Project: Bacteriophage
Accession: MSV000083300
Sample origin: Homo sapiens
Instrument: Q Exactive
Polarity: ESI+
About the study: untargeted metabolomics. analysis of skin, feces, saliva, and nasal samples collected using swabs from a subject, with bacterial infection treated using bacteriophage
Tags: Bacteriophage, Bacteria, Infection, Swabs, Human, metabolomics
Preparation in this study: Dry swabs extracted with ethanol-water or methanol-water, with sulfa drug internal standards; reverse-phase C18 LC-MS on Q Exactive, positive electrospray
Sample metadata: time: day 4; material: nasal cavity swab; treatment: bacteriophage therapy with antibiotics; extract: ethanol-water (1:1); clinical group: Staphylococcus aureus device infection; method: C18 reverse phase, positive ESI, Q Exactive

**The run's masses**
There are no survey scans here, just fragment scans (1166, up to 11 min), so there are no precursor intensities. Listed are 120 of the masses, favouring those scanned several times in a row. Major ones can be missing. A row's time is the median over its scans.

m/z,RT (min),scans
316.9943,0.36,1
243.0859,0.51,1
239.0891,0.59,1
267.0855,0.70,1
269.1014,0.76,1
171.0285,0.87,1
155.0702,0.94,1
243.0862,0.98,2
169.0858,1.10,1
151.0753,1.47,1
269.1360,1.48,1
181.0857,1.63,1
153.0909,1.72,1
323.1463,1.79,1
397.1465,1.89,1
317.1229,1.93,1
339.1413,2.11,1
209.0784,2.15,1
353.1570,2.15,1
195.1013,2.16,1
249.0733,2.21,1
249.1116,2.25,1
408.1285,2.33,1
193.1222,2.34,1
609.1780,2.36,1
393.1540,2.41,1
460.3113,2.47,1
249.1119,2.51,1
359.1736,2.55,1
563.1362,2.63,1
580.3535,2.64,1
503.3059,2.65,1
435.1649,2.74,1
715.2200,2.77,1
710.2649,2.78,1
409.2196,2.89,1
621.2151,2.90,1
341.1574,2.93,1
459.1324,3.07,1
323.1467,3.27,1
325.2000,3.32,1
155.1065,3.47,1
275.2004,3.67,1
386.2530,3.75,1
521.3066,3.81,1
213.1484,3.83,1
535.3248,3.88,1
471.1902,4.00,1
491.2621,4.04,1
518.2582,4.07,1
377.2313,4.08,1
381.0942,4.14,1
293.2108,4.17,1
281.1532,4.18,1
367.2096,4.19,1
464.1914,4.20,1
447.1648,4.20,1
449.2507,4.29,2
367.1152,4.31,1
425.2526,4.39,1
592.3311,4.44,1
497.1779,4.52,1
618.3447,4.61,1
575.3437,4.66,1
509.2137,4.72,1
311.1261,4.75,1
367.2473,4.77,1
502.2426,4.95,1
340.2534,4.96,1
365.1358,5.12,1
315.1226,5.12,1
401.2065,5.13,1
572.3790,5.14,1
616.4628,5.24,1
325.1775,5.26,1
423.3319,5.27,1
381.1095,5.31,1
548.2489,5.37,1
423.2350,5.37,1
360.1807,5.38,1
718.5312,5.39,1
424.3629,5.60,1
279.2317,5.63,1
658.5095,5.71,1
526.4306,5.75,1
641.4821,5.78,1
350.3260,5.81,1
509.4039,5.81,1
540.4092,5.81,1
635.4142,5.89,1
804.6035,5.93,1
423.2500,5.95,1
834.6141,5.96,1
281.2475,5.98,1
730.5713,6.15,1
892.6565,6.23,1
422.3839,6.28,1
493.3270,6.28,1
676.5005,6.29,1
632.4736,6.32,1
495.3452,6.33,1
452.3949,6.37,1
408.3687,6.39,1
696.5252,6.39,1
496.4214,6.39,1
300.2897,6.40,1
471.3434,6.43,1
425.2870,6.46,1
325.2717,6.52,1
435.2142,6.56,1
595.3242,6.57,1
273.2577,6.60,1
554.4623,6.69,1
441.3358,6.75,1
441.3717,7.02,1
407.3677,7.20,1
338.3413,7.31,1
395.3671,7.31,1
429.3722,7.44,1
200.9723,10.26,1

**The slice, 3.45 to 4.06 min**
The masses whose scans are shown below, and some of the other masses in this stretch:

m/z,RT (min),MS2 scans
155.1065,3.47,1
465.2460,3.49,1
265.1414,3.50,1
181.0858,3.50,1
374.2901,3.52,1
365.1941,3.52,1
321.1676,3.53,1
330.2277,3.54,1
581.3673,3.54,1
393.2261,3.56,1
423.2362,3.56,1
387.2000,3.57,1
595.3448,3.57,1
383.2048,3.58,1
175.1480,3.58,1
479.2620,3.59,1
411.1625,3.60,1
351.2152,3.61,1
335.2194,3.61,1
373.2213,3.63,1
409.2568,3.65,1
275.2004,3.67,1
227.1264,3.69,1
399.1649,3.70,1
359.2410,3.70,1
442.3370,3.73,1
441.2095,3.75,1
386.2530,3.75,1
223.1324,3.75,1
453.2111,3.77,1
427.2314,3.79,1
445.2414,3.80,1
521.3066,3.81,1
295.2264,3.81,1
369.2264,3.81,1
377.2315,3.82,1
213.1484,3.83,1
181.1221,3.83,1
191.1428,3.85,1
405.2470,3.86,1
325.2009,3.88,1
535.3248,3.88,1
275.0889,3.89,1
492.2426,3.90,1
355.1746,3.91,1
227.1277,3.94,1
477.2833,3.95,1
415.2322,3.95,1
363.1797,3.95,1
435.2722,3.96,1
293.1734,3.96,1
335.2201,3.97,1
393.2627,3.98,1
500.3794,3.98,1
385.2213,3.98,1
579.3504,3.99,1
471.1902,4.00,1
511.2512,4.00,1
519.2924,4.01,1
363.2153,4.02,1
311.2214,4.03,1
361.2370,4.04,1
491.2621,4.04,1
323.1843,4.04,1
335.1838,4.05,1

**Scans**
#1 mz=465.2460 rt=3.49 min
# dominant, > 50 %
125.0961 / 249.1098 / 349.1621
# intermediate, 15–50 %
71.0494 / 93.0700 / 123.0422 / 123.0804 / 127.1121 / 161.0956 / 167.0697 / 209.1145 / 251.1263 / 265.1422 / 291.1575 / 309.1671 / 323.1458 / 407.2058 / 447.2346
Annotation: Ion formula probably C23H38NaO8+. A better scan would help confirm this. Estimated probability 0.76.
Peaks: 71.0494 = C4H7O+ | 93.0700 = C7H9+ | 123.0422 = C5H8NaO2+ | 123.0804 = C8H11O+ | 125.0961 = C8H13O+ | 127.1121 = C8H15O+ | 161.0956 = C11H13O+ | 167.0697 = C9H11O3+ | 209.1145 = C10H18NaO3+ | 249.1098 = C12H18NaO4+ | 291.1575 = C15H24NaO4+ | 309.1671 = C15H26NaO5+ | 323.1458 = C15H24NaO6+ | 349.1621 = C17H26NaO6+ | 447.2346 = C23H36NaO7+ (H2O lost)

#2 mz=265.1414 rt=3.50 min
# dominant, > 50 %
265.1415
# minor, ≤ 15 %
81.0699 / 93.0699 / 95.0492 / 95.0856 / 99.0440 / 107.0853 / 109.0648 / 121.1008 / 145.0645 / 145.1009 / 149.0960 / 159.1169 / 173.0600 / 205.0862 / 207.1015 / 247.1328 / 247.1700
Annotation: Ion formula probably C13H22NaO4+. This spectrum alone may not be enough to confirm it. Estimated probability 0.54.
Peaks: 81.0699 = C6H9+ | 93.0699 = C7H9+ | 95.0492 = C6H7O+ | 95.0856 = C7H11+ | 99.0440 = C5H7O2+ | 107.0853 = C8H11+ | 109.0648 = C7H9O+ | 121.1008 = C9H13+ | 145.0645 = C10H9O+ | 145.1009 = C11H13+ | 149.0960 = C10H13O+ | 159.1169 = C12H15+ | 265.1415 = C13H22NaO4+ precursor

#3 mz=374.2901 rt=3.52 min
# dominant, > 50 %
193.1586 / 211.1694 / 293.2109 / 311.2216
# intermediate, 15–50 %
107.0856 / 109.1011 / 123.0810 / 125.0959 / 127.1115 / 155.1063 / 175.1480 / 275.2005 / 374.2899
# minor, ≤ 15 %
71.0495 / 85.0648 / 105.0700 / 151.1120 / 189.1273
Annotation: Ion formula probably C20H40NO5+. This spectrum alone may not be enough to confirm it. Estimated probability 0.50.
Peaks: 71.0495 = C4H7O+ | 85.0648 = C5H9O+ | 105.0700 = C8H9+ | 107.0856 = C8H11+ | 109.1011 = C8H13+ | 123.0810 = C8H11O+ | 125.0959 = C8H13O+ | 127.1115 = C8H15O+ | 151.1120 = C10H15O+ | 155.1063 = C9H15O2+ | 175.1480 = C13H19+ | 189.1273 = C13H17O+ | 193.1586 = C13H21O+ | 211.1694 = C13H23O2+ | 275.2005 = C18H27O2+ | 293.2109 = C18H29O3+ | 311.2216 = C18H31O4+ | 374.2899 = C20H40NO5+ precursor

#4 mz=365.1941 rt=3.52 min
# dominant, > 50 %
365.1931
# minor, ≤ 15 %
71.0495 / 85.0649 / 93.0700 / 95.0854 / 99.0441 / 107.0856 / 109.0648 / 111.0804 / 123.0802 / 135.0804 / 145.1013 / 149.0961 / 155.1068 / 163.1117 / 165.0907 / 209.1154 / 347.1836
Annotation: Likely formula C18H30O6 ([M+Na]+, ion C18H30NaO6+). A better scan would help confirm this. Estimated probability 0.81.
Peaks: 71.0495 = C4H7O+ | 85.0649 = C5H9O+ | 93.0700 = C7H9+ | 95.0854 = C7H11+ | 99.0441 = C5H7O2+ | 107.0856 = C8H11+ | 109.0648 = C7H9O+ | 111.0804 = C7H11O+ | 123.0802 = C8H11O+ | 135.0804 = C9H11O+ | 145.1013 = C11H13+ | 149.0961 = C10H13O+ | 155.1068 = C9H15O2+ | 163.1117 = C11H15O+ | 165.0907 = C10H13O2+ | 209.1154 = C10H18NaO3+ | 347.1836 = C18H28NaO5+ (H2O lost) | 365.1931 = C18H30NaO6+ precursor

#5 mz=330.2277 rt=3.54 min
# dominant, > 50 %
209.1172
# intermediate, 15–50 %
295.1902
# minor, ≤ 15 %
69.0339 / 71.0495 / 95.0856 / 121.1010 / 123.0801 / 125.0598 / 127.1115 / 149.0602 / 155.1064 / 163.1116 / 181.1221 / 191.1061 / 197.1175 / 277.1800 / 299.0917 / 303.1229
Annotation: Likely formula C17H28O5 ([M+NH4]+, ion C17H32NO5+). Some main peaks are unassigned, so the spectrum may be mixed.

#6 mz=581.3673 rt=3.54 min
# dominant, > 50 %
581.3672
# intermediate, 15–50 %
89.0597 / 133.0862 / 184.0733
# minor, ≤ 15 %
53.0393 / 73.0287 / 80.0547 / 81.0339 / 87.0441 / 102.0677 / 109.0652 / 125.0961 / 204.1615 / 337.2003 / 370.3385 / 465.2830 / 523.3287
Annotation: Formula candidates: C32H53O9+ 0.67. If right, neutral C32H52O9, [M+H]+. Assuming C32H53O9+: assigned product ions: 465.2830 C26H41O7+, 337.2003 C19H29O5+, 125.0961 C8H13O+, 109.0652 C7H9O+, 87.0441 C4H7O2+, 81.0339 C5H5O+, 73.0287 C3H5O2+, 53.0393 C4H5+. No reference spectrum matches.

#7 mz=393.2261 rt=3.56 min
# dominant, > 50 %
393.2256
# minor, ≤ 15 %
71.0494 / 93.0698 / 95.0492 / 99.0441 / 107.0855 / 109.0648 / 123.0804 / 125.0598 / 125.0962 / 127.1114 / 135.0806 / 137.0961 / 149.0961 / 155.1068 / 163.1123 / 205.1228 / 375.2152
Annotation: Likely formula C20H34O6 ([M+Na]+, ion C20H34NaO6+). Estimated probability 0.76.
Peaks: 71.0494 = C4H7O+ | 93.0698 = C7H9+ | 95.0492 = C6H7O+ | 99.0441 = C5H7O2+ | 107.0855 = C8H11+ | 109.0648 = C7H9O+ | 123.0804 = C8H11O+ | 125.0598 = C7H9O2+ | 125.0962 = C8H13O+ | 127.1114 = C8H15O+ | 135.0806 = C9H11O+ | 137.0961 = C9H13O+ | 149.0961 = C10H13O+ | 155.1068 = C9H15O2+ | 163.1123 = C11H15O+ | 205.1228 = C13H17O2+ | 375.2152 = C20H32NaO5+ (H2O lost) | 393.2256 = C20H34NaO6+ precursor

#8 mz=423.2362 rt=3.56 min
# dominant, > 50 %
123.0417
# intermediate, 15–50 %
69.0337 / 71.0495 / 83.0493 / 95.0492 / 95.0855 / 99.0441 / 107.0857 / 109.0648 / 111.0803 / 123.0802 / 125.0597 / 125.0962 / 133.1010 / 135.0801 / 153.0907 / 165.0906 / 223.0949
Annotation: Ion formula probably C21H36NaO7+. A better scan would help confirm this. Estimated probability 0.74.
Peaks: 69.0337 = C4H5O+ | 71.0495 = C4H7O+ | 83.0493 = C5H7O+ | 95.0492 = C6H7O+ | 95.0855 = C7H11+ | 99.0441 = C5H7O2+ | 107.0857 = C8H11+ | 109.0648 = C7H9O+ | 111.0803 = C7H11O+ | 123.0417 = C5H8NaO2+ | 123.0802 = C8H11O+ | 125.0597 = C7H9O2+ | 125.0962 = C8H13O+ | 133.1010 = C10H13+ | 135.0801 = C9H11O+ | 153.0907 = C9H13O2+ | 165.0906 = C10H13O2+ | 223.0949 = C10H16NaO4+

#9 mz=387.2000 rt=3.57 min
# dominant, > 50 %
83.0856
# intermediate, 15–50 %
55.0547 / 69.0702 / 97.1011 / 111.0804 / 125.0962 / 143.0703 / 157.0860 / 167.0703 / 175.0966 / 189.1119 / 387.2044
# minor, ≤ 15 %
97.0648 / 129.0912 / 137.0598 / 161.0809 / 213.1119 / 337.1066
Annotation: Ion formula probably C19H31O8+. Estimated probability 0.88.
Peaks: 55.0547 = C4H7+ | 69.0702 = C5H9+ | 83.0856 = C6H11+ | 97.0648 = C6H9O+ | 97.1011 = C7H13+ | 111.0804 = C7H11O+ | 125.0962 = C8H13O+ | 129.0912 = C7H13O2+ | 137.0598 = C8H9O2+ | 143.0703 = C7H11O3+ | 157.0860 = C8H13O3+ | 161.0809 = C7H13O4+ | 167.0703 = C9H11O3+ | 175.0966 = C8H15O4+ | 189.1119 = C9H17O4+ | 213.1119 = C11H17O4+ | 387.2044 = C19H31O8+ precursor

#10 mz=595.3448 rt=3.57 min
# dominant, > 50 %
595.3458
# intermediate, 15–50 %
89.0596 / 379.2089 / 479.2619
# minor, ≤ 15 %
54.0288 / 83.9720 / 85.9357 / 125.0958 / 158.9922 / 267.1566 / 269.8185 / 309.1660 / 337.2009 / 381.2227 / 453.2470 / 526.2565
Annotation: Fragments with one fitting formula: 125.0958 C8H13O+, 89.0596 C4H9O2+. Possible markers: 89.0596 (polyethylene glycol unit). Formula: undetermined. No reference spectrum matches.

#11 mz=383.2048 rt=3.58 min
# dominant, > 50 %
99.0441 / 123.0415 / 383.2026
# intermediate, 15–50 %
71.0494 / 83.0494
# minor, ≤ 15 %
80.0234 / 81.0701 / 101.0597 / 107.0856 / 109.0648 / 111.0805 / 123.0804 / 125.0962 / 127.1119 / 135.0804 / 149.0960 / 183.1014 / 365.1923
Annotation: Ion formula probably C18H32NaO7+. Another ion of the same compound would help confirm this. Estimated probability 0.80.
Peaks: 71.0494 = C4H7O+ | 81.0701 = C6H9+ | 83.0494 = C5H7O+ | 99.0441 = C5H7O2+ | 101.0597 = C5H9O2+ | 107.0856 = C8H11+ | 109.0648 = C7H9O+ | 111.0805 = C7H11O+ | 123.0415 = C5H8NaO2+ | 123.0804 = C8H11O+ | 125.0962 = C8H13O+ | 127.1119 = C8H15O+ | 135.0804 = C9H11O+ | 149.0960 = C10H13O+ | 183.1014 = C10H15O3+ | 365.1923 = C18H30NaO6+ (H2O lost) | 383.2026 = C18H32NaO7+ precursor

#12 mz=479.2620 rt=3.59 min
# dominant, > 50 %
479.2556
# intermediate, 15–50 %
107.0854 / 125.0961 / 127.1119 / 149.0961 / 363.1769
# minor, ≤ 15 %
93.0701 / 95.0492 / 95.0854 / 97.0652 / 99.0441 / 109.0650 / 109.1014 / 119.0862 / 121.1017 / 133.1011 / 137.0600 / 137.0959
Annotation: Fragments with one fitting formula: 149.0961 C10H13O+, 137.0959 C9H13O+, 137.0600 C8H9O2+, 133.1011 C10H13+, 127.1119 C8H15O+, 125.0961 C8H13O+, 121.1017 C9H13+, 109.1014 C8H13+, 109.0650 C7H9O+, 107.0854 C8H11+, 99.0441 C5H7O2+, 97.0652 C6H9O+, 95.0854 C7H11+, 95.0492 C6H7O+, 93.0701 C7H9+. Formula candidates: C24H40NaO8+ 0.09. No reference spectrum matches.

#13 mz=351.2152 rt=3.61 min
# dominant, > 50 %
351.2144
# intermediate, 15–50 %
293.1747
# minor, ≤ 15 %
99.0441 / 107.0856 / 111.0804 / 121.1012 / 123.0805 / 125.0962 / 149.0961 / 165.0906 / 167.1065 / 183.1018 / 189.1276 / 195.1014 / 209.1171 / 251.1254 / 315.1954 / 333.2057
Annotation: Precursor loses H2O to 333.2057, 2 H2O to 315.1954. Formula candidates: C20H31O5+ 0.88. Assuming C20H31O5+: assigned ions: 333.2057 C20H29O4+, 315.1954 C20H27O3+, 293.1747 C17H25O4+, 209.1171 C12H17O3+, 195.1014 C11H15O3+, 189.1276 C13H17O+, 183.1018 C10H15O3+, 167.1065 C10H15O2+, 165.0906 C10H13O2+, 149.0961 C10H13O+, 125.0962 C8H13O+, 123.0805 C8H11O+, 121.1012 C9H13+, 111.0804 C7H11O+, 107.0856 C8H11+, 99.0441 C5H7O2+. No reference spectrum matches. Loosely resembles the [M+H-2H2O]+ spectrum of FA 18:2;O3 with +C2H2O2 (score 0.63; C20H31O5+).

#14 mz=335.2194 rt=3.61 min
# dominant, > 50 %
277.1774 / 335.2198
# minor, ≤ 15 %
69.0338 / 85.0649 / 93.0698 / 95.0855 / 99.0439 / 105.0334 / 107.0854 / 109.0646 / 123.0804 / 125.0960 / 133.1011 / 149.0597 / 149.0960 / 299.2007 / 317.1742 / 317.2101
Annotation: Likely formula C18H32O4 ([M+Na]+, ion C18H32NaO4+). A better scan would help confirm this. Estimated probability 0.91.
Peaks: 69.0338 = C4H5O+ | 85.0649 = C5H9O+ | 93.0698 = C7H9+ | 95.0855 = C7H11+ | 99.0439 = C5H7O2+ | 105.0334 = C7H5O+ | 107.0854 = C8H11+ | 109.0646 = C7H9O+ | 123.0804 = C8H11O+ | 125.0960 = C8H13O+ | 133.1011 = C10H13+ | 149.0597 = C9H9O2+ | 149.0960 = C10H13O+ | 277.1774 = C15H26NaO3+ (C3H6O lost) | 335.2198 = C18H32NaO4+ precursor

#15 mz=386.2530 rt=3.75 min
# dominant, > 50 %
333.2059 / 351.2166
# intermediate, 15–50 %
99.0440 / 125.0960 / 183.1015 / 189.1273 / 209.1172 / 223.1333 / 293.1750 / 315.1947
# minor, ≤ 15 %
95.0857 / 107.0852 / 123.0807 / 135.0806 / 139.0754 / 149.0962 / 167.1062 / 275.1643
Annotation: Ion formula probably C20H36NO6+. Estimated probability 0.85.
Peaks: 95.0857 = C7H11+ | 99.0440 = C5H7O2+ | 107.0852 = C8H11+ | 123.0807 = C8H11O+ | 125.0960 = C8H13O+ | 135.0806 = C9H11O+ | 139.0754 = C8H11O2+ | 149.0962 = C10H13O+ | 167.1062 = C10H15O2+ | 183.1015 = C10H15O3+ | 189.1273 = C13H17O+ | 209.1172 = C12H17O3+ | 223.1333 = C13H19O3+ | 275.1643 = C17H23O3+ | 293.1750 = C17H25O4+ | 315.1947 = C20H27O3+ | 333.2059 = C20H29O4+ (2 H2O + NH3 lost) | 351.2166 = C20H31O5+ (H2O + NH3 lost)

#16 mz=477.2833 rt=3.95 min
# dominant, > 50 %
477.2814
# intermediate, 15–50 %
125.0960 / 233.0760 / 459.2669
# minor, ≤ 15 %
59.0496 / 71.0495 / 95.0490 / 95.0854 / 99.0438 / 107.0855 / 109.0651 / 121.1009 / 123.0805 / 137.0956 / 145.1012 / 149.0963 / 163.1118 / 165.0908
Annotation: Ion formula probably C25H42NaO7+. A better scan would help confirm this. Estimated probability 0.54.
Peaks: 59.0496 = C3H7O+ | 71.0495 = C4H7O+ | 95.0490 = C6H7O+ | 95.0854 = C7H11+ | 99.0438 = C5H7O2+ | 107.0855 = C8H11+ | 109.0651 = C7H9O+ | 121.1009 = C9H13+ | 123.0805 = C8H11O+ | 125.0960 = C8H13O+ | 137.0956 = C9H13O+ | 145.1012 = C11H13+ | 149.0963 = C10H13O+ | 163.1118 = C11H15O+ | 165.0908 = C10H13O2+ | 477.2814 = C25H42NaO7+ precursor

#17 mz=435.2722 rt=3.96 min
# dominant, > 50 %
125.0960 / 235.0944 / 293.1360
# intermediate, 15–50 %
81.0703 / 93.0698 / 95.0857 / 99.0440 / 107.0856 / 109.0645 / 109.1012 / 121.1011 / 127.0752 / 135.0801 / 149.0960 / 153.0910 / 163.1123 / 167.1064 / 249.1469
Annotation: Fragments with one fitting formula: 153.0910 C9H13O2+, 149.0960 C10H13O+, 135.0801 C9H11O+, 127.0752 C7H11O2+, 125.0960 C8H13O+, 121.1011 C9H13+, 109.1012 C8H13+, 109.0645 C7H9O+, 107.0856 C8H11+, 99.0440 C5H7O2+, 95.0857 C7H11+, 93.0698 C7H9+, 81.0703 C6H9+. Formula candidates: C23H40NaO6+ 0.08. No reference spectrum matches.

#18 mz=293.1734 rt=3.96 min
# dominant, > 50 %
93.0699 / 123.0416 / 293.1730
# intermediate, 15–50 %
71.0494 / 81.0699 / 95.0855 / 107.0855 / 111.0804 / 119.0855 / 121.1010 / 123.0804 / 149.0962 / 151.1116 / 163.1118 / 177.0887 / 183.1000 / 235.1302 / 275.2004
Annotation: Ion formula probably C17H25O4+. A better scan would help confirm this. Estimated probability 0.77.
Peaks: 71.0494 = C4H7O+ | 81.0699 = C6H9+ | 93.0699 = C7H9+ | 95.0855 = C7H11+ | 107.0855 = C8H11+ | 111.0804 = C7H11O+ | 119.0855 = C9H11+ | 121.1010 = C9H13+ | 123.0804 = C8H11O+ | 149.0962 = C10H13O+ | 151.1116 = C10H15O+ | 163.1118 = C11H15O+ | 293.1730 = C17H25O4+ precursor

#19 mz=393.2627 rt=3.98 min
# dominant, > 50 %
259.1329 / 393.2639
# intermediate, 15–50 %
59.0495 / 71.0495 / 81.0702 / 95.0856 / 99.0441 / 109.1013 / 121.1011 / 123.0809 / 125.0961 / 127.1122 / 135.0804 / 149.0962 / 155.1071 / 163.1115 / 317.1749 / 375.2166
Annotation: Ion formula probably C23H37O5+. Another ion of the same compound would help confirm this. Estimated probability 0.85.
Peaks: 59.0495 = C3H7O+ | 71.0495 = C4H7O+ | 81.0702 = C6H9+ | 95.0856 = C7H11+ | 99.0441 = C5H7O2+ | 109.1013 = C8H13+ | 121.1011 = C9H13+ | 123.0809 = C8H11O+ | 125.0961 = C8H13O+ | 127.1122 = C8H15O+ | 135.0804 = C9H11O+ | 149.0962 = C10H13O+ | 155.1071 = C9H15O2+ | 163.1115 = C11H15O+ | 393.2639 = C23H37O5+ precursor

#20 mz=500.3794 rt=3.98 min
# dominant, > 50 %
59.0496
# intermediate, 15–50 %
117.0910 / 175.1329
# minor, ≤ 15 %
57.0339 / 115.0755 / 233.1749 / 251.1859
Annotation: [M+NH4]+ of C24H50O9, probably PPG (8), CC(O)COC(C)COC(C)COC(C)COC(C)COC(C)COC(C)COC(C)CO. Estimated probability 0.72.
Ranked candidates for C24H50O9 [M+NH4]+: PPG (8), CC(O)COC(C)COC(C)COC(C)COC(C)COC(C)COC(C)COC(C)CO (72%) | CC(O)COC(C)COC(C)COC(C)COCC(C)OCC(C)OCC(C)OCC(C)O (6%) | not listed (22%)
Peaks: 57.0339 = C3H5O+ | 59.0496 = C3H7O+ | 117.0910 = C6H13O2+ | 175.1329 = C9H19O3+ | 233.1749 = C12H25O4+

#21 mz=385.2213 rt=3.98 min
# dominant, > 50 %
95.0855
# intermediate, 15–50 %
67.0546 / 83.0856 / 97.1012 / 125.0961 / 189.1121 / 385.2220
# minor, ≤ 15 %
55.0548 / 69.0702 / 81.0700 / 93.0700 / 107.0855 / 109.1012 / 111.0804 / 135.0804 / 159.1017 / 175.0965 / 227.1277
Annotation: Ion formula probably C20H33O7+. Another ion of the same compound would help confirm this. Estimated probability 0.69.
Peaks: 55.0548 = C4H7+ | 67.0546 = C5H7+ | 69.0702 = C5H9+ | 81.0700 = C6H9+ | 83.0856 = C6H11+ | 93.0700 = C7H9+ | 95.0855 = C7H11+ | 97.1012 = C7H13+ | 107.0855 = C8H11+ | 109.1012 = C8H13+ | 111.0804 = C7H11O+ | 125.0961 = C8H13O+ | 135.0804 = C9H11O+ | 159.1017 = C8H15O3+ | 175.0965 = C8H15O4+ | 189.1121 = C9H17O4+ | 227.1277 = C12H19O4+ | 385.2220 = C20H33O7+ precursor

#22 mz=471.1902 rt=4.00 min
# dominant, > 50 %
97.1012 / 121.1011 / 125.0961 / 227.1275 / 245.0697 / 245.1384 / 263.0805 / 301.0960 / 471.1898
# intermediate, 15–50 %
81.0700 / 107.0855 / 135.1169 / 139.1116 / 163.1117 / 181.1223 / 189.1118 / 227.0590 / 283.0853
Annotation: Fragments with one fitting formula: 163.1117 C11H15O+, 139.1116 C9H15O+, 135.1169 C10H15+, 125.0961 C8H13O+, 121.1011 C9H13+, 107.0855 C8H11+, 97.1012 C7H13+, 81.0700 C6H9+. Formula candidates: C19H37O9P2+ 0.27; C20H31N4O7S+ 0.09. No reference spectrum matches.

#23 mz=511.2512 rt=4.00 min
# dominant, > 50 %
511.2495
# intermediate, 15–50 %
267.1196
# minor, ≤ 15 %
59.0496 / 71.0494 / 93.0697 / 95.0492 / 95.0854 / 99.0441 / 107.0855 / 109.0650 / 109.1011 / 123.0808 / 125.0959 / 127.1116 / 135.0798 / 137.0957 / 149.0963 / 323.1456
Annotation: Ion formula probably C24H40NaO10+. Estimated probability 0.72.
Peaks: 59.0496 = C3H7O+ | 71.0494 = C4H7O+ | 93.0697 = C7H9+ | 95.0492 = C6H7O+ | 95.0854 = C7H11+ | 99.0441 = C5H7O2+ | 107.0855 = C8H11+ | 109.0650 = C7H9O+ | 109.1011 = C8H13+ | 123.0808 = C8H11O+ | 125.0959 = C8H13O+ | 127.1116 = C8H15O+ | 135.0798 = C9H11O+ | 137.0957 = C9H13O+ | 149.0963 = C10H13O+ | 267.1196 = C12H20NaO5+ | 323.1456 = C15H24NaO6+ | 511.2495 = C24H40NaO10+ precursor

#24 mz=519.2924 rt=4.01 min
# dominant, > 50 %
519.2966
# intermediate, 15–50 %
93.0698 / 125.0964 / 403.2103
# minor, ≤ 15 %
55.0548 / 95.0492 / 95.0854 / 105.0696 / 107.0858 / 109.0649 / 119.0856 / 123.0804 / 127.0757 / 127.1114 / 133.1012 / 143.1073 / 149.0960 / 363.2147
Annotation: Fragments with one fitting formula: 149.0960 C10H13O+, 133.1012 C10H13+, 127.1114 C8H15O+, 127.0757 C7H11O2+, 125.0964 C8H13O+, 123.0804 C8H11O+, 119.0856 C9H11+, 109.0649 C7H9O+, 107.0858 C8H11+, 105.0696 C8H9+, 95.0854 C7H11+, 95.0492 C6H7O+, 93.0698 C7H9+. Formula candidates: C27H44NaO8+ 0.23. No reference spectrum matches.

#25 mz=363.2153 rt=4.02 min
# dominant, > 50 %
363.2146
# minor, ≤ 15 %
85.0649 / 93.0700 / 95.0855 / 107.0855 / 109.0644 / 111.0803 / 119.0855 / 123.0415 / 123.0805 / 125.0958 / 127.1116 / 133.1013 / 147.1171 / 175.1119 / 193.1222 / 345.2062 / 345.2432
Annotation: Ion formula probably C21H31O5+. Estimated probability 0.74.
Peaks: 85.0649 = C5H9O+ | 93.0700 = C7H9+ | 95.0855 = C7H11+ | 107.0855 = C8H11+ | 109.0644 = C7H9O+ | 111.0803 = C7H11O+ | 119.0855 = C9H11+ | 123.0805 = C8H11O+ | 125.0958 = C8H13O+ | 127.1116 = C8H15O+ | 133.1013 = C10H13+ | 147.1171 = C11H15+ | 175.1119 = C12H15O+ | 193.1222 = C12H17O2+ | 345.2062 = C21H29O4+ (H2O lost) | 363.2146 = C21H31O5+ precursor

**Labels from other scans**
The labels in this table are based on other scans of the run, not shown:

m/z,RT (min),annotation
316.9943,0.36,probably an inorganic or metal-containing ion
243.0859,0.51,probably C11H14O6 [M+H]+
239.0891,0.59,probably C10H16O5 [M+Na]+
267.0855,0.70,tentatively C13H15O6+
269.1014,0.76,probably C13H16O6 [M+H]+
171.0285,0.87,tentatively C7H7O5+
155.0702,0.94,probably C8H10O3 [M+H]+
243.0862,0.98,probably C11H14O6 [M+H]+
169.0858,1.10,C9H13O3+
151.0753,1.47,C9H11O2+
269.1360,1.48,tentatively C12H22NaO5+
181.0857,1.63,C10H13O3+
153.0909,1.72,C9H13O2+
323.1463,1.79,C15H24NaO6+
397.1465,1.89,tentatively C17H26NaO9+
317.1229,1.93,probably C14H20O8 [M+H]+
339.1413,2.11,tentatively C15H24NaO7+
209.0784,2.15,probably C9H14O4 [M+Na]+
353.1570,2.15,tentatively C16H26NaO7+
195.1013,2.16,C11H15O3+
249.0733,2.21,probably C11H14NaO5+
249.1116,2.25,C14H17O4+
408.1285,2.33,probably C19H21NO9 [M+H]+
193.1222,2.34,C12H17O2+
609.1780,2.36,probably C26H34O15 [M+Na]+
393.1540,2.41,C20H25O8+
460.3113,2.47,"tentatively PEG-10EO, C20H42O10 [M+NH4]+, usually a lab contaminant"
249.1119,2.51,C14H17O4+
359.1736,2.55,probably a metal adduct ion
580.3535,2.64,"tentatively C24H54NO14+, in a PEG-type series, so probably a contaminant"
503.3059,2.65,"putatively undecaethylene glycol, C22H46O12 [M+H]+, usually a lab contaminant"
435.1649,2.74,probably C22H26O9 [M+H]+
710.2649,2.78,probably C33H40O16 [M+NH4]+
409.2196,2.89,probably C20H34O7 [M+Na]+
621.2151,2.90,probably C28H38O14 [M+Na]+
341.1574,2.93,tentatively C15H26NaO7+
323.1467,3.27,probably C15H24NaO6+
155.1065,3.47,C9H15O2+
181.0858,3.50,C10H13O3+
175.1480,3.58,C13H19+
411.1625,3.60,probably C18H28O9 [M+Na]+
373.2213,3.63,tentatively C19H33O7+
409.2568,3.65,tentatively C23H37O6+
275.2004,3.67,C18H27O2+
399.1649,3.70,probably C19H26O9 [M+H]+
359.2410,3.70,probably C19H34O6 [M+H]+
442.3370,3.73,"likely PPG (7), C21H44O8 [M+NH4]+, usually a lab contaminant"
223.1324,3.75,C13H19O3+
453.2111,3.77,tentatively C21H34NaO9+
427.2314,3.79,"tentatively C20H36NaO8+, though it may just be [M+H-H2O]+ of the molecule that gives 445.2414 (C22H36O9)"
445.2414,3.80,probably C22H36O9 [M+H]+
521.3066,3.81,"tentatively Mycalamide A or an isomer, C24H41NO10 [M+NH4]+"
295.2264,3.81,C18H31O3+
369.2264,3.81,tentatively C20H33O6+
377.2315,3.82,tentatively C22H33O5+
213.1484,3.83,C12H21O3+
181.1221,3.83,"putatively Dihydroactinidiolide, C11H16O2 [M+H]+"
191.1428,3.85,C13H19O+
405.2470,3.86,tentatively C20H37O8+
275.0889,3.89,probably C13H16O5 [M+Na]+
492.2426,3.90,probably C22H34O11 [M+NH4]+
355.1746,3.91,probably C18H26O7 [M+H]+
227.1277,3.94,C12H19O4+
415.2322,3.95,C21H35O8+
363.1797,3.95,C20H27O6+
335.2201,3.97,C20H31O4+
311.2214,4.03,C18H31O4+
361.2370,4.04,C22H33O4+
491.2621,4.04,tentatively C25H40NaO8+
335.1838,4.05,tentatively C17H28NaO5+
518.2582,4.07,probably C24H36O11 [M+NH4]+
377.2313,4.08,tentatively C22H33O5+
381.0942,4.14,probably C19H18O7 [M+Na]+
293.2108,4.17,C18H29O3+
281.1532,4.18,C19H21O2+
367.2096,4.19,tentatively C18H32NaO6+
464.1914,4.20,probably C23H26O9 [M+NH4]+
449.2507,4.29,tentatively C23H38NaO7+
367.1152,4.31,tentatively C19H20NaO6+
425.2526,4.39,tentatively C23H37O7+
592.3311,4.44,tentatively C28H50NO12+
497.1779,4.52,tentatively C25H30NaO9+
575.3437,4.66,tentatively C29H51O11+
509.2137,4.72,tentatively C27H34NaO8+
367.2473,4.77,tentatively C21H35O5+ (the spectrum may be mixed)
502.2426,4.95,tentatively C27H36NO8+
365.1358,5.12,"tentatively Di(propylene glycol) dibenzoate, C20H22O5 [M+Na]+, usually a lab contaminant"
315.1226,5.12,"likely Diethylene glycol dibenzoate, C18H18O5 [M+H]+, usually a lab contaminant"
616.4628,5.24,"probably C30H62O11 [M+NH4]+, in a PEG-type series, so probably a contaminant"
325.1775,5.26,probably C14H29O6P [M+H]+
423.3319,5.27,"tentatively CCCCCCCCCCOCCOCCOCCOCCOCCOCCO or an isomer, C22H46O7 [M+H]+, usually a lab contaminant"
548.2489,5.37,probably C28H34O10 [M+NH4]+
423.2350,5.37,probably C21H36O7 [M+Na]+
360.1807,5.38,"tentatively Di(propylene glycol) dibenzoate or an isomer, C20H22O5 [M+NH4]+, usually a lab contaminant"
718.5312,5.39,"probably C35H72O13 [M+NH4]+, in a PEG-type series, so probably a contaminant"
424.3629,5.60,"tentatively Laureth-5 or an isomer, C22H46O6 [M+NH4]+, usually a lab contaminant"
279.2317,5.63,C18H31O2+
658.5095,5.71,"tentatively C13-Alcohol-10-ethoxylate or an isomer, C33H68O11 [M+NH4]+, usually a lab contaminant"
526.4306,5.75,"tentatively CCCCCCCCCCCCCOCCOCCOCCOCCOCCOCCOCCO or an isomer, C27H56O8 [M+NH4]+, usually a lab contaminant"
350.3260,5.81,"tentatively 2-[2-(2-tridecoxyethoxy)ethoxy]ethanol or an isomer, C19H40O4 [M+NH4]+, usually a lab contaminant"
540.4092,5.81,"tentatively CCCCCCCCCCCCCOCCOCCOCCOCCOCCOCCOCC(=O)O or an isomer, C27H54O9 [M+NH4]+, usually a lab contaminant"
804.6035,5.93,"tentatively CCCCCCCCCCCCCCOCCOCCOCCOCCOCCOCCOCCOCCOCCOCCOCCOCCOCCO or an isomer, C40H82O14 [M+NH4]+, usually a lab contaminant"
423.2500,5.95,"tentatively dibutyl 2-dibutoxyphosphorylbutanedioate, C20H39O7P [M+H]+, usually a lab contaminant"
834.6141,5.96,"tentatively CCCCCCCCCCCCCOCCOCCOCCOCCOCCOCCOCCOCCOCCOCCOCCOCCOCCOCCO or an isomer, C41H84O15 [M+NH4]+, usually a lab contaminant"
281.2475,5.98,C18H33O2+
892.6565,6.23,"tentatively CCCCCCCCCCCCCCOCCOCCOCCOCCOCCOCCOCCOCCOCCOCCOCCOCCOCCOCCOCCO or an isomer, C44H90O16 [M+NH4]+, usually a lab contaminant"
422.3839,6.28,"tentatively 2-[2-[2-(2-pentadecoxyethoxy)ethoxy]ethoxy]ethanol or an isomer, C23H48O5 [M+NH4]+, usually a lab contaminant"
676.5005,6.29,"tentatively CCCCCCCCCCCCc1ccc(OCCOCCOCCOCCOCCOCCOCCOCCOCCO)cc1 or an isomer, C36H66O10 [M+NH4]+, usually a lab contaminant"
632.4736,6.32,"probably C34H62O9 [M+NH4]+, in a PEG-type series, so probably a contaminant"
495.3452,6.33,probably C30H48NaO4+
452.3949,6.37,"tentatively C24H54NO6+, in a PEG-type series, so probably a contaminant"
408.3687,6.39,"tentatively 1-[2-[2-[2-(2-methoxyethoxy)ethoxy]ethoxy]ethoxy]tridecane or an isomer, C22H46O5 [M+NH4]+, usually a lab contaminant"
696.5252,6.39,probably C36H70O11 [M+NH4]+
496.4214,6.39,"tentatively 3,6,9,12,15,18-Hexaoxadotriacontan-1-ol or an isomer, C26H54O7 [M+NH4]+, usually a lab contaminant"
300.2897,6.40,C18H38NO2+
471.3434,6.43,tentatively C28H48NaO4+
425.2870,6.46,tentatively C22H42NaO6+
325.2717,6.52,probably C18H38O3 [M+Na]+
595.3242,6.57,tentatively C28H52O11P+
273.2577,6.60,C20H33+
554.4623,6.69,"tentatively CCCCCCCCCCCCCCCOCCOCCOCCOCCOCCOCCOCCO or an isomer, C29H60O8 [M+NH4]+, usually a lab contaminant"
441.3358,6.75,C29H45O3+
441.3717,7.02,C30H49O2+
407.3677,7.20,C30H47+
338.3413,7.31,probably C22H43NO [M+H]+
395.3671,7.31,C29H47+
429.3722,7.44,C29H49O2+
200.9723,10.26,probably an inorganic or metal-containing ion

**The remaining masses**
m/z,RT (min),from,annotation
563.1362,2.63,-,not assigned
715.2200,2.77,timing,probably [M+Na]+ of the molecule that gives 710.2649 (C33H40O16)
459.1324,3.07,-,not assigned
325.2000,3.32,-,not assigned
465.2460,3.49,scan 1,tentatively C23H38NaO8+
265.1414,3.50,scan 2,tentatively C13H22NaO4+
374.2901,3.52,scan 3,tentatively C20H40NO5+
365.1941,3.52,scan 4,probably C18H30O6 [M+Na]+
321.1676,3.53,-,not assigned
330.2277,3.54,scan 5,probably C17H28O5 [M+NH4]+ (the spectrum may be mixed)
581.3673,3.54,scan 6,not assigned
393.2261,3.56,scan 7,probably C20H34O6 [M+Na]+
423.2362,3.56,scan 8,tentatively C21H36NaO7+
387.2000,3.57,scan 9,tentatively C19H31O8+
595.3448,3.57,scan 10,not assigned
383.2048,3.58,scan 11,tentatively C18H32NaO7+
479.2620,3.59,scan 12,not assigned
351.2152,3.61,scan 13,not assigned
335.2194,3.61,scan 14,probably C18H32O4 [M+Na]+
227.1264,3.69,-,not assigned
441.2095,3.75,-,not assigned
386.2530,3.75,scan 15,tentatively C20H36NO6+
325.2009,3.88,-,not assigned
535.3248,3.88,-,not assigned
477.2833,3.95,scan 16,tentatively C25H42NaO7+
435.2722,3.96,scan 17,not assigned
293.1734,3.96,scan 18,tentatively C17H25O4+
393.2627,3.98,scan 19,tentatively C23H37O5+
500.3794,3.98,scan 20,"likely PPG (8), C24H50O9 [M+NH4]+, usually a lab contaminant"
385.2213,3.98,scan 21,tentatively C20H33O7+
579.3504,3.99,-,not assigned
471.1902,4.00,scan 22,not assigned
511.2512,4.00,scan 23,tentatively C24H40NaO10+
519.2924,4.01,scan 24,not assigned
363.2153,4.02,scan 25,tentatively C21H31O5+
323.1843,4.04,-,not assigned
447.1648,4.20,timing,probably [M+H]+ of the molecule that gives 464.1914 (C23H26O9)
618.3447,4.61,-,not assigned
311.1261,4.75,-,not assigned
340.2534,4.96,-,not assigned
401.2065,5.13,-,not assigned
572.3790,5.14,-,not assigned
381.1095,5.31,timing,"probably [M+K]+ of the molecule that gives 360.1807 (tentatively Di(propylene glycol) dibenzoate or an isomer), usually a lab contaminant"
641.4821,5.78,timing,"probably [M+H]+ of the molecule that gives 658.5095 (tentatively C13-Alcohol-10-ethoxylate or an isomer), usually a lab contaminant"
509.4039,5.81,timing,"probably [M+H]+ of the molecule that gives 526.4306 (tentatively CCCCCCCCCCCCCOCCOCCOCCOCCOCCOCCOCCO or an isomer), usually a lab contaminant"
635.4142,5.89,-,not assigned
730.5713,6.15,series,"probably an ethoxylated polymer, one of a series with steps of C2H4O"
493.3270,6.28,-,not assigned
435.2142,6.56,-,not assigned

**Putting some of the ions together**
- At 2.78 min, 2 masses probably come from one molecule, C33H40O16: 710.2649 [M+NH4]+ and 715.2200 [M+Na]+.
- At 4.20 min, 2 masses probably come from one molecule, C23H26O9: 464.1914 [M+NH4]+ and 447.1648 [M+H]+.
- At 5.38 min, 2 masses probably come from one molecule, tentatively Di(propylene glycol) dibenzoate or an isomer (C20H22O5), usually a lab contaminant: 360.1807 [M+NH4]+ and 381.1095 [M+K]+.
- At 5.71 min, 2 masses probably come from one molecule, tentatively C13-Alcohol-10-ethoxylate or an isomer (C33H68O11), usually a lab contaminant: 658.5095 [M+NH4]+ and 641.4821 [M+H]+.
- At 5.75 min, 2 masses probably come from one molecule, tentatively CCCCCCCCCCCCCOCCOCCOCCOCCOCCOCCOCCO or an isomer (C27H56O8), usually a lab contaminant: 526.4306 [M+NH4]+ and 509.4039 [M+H]+.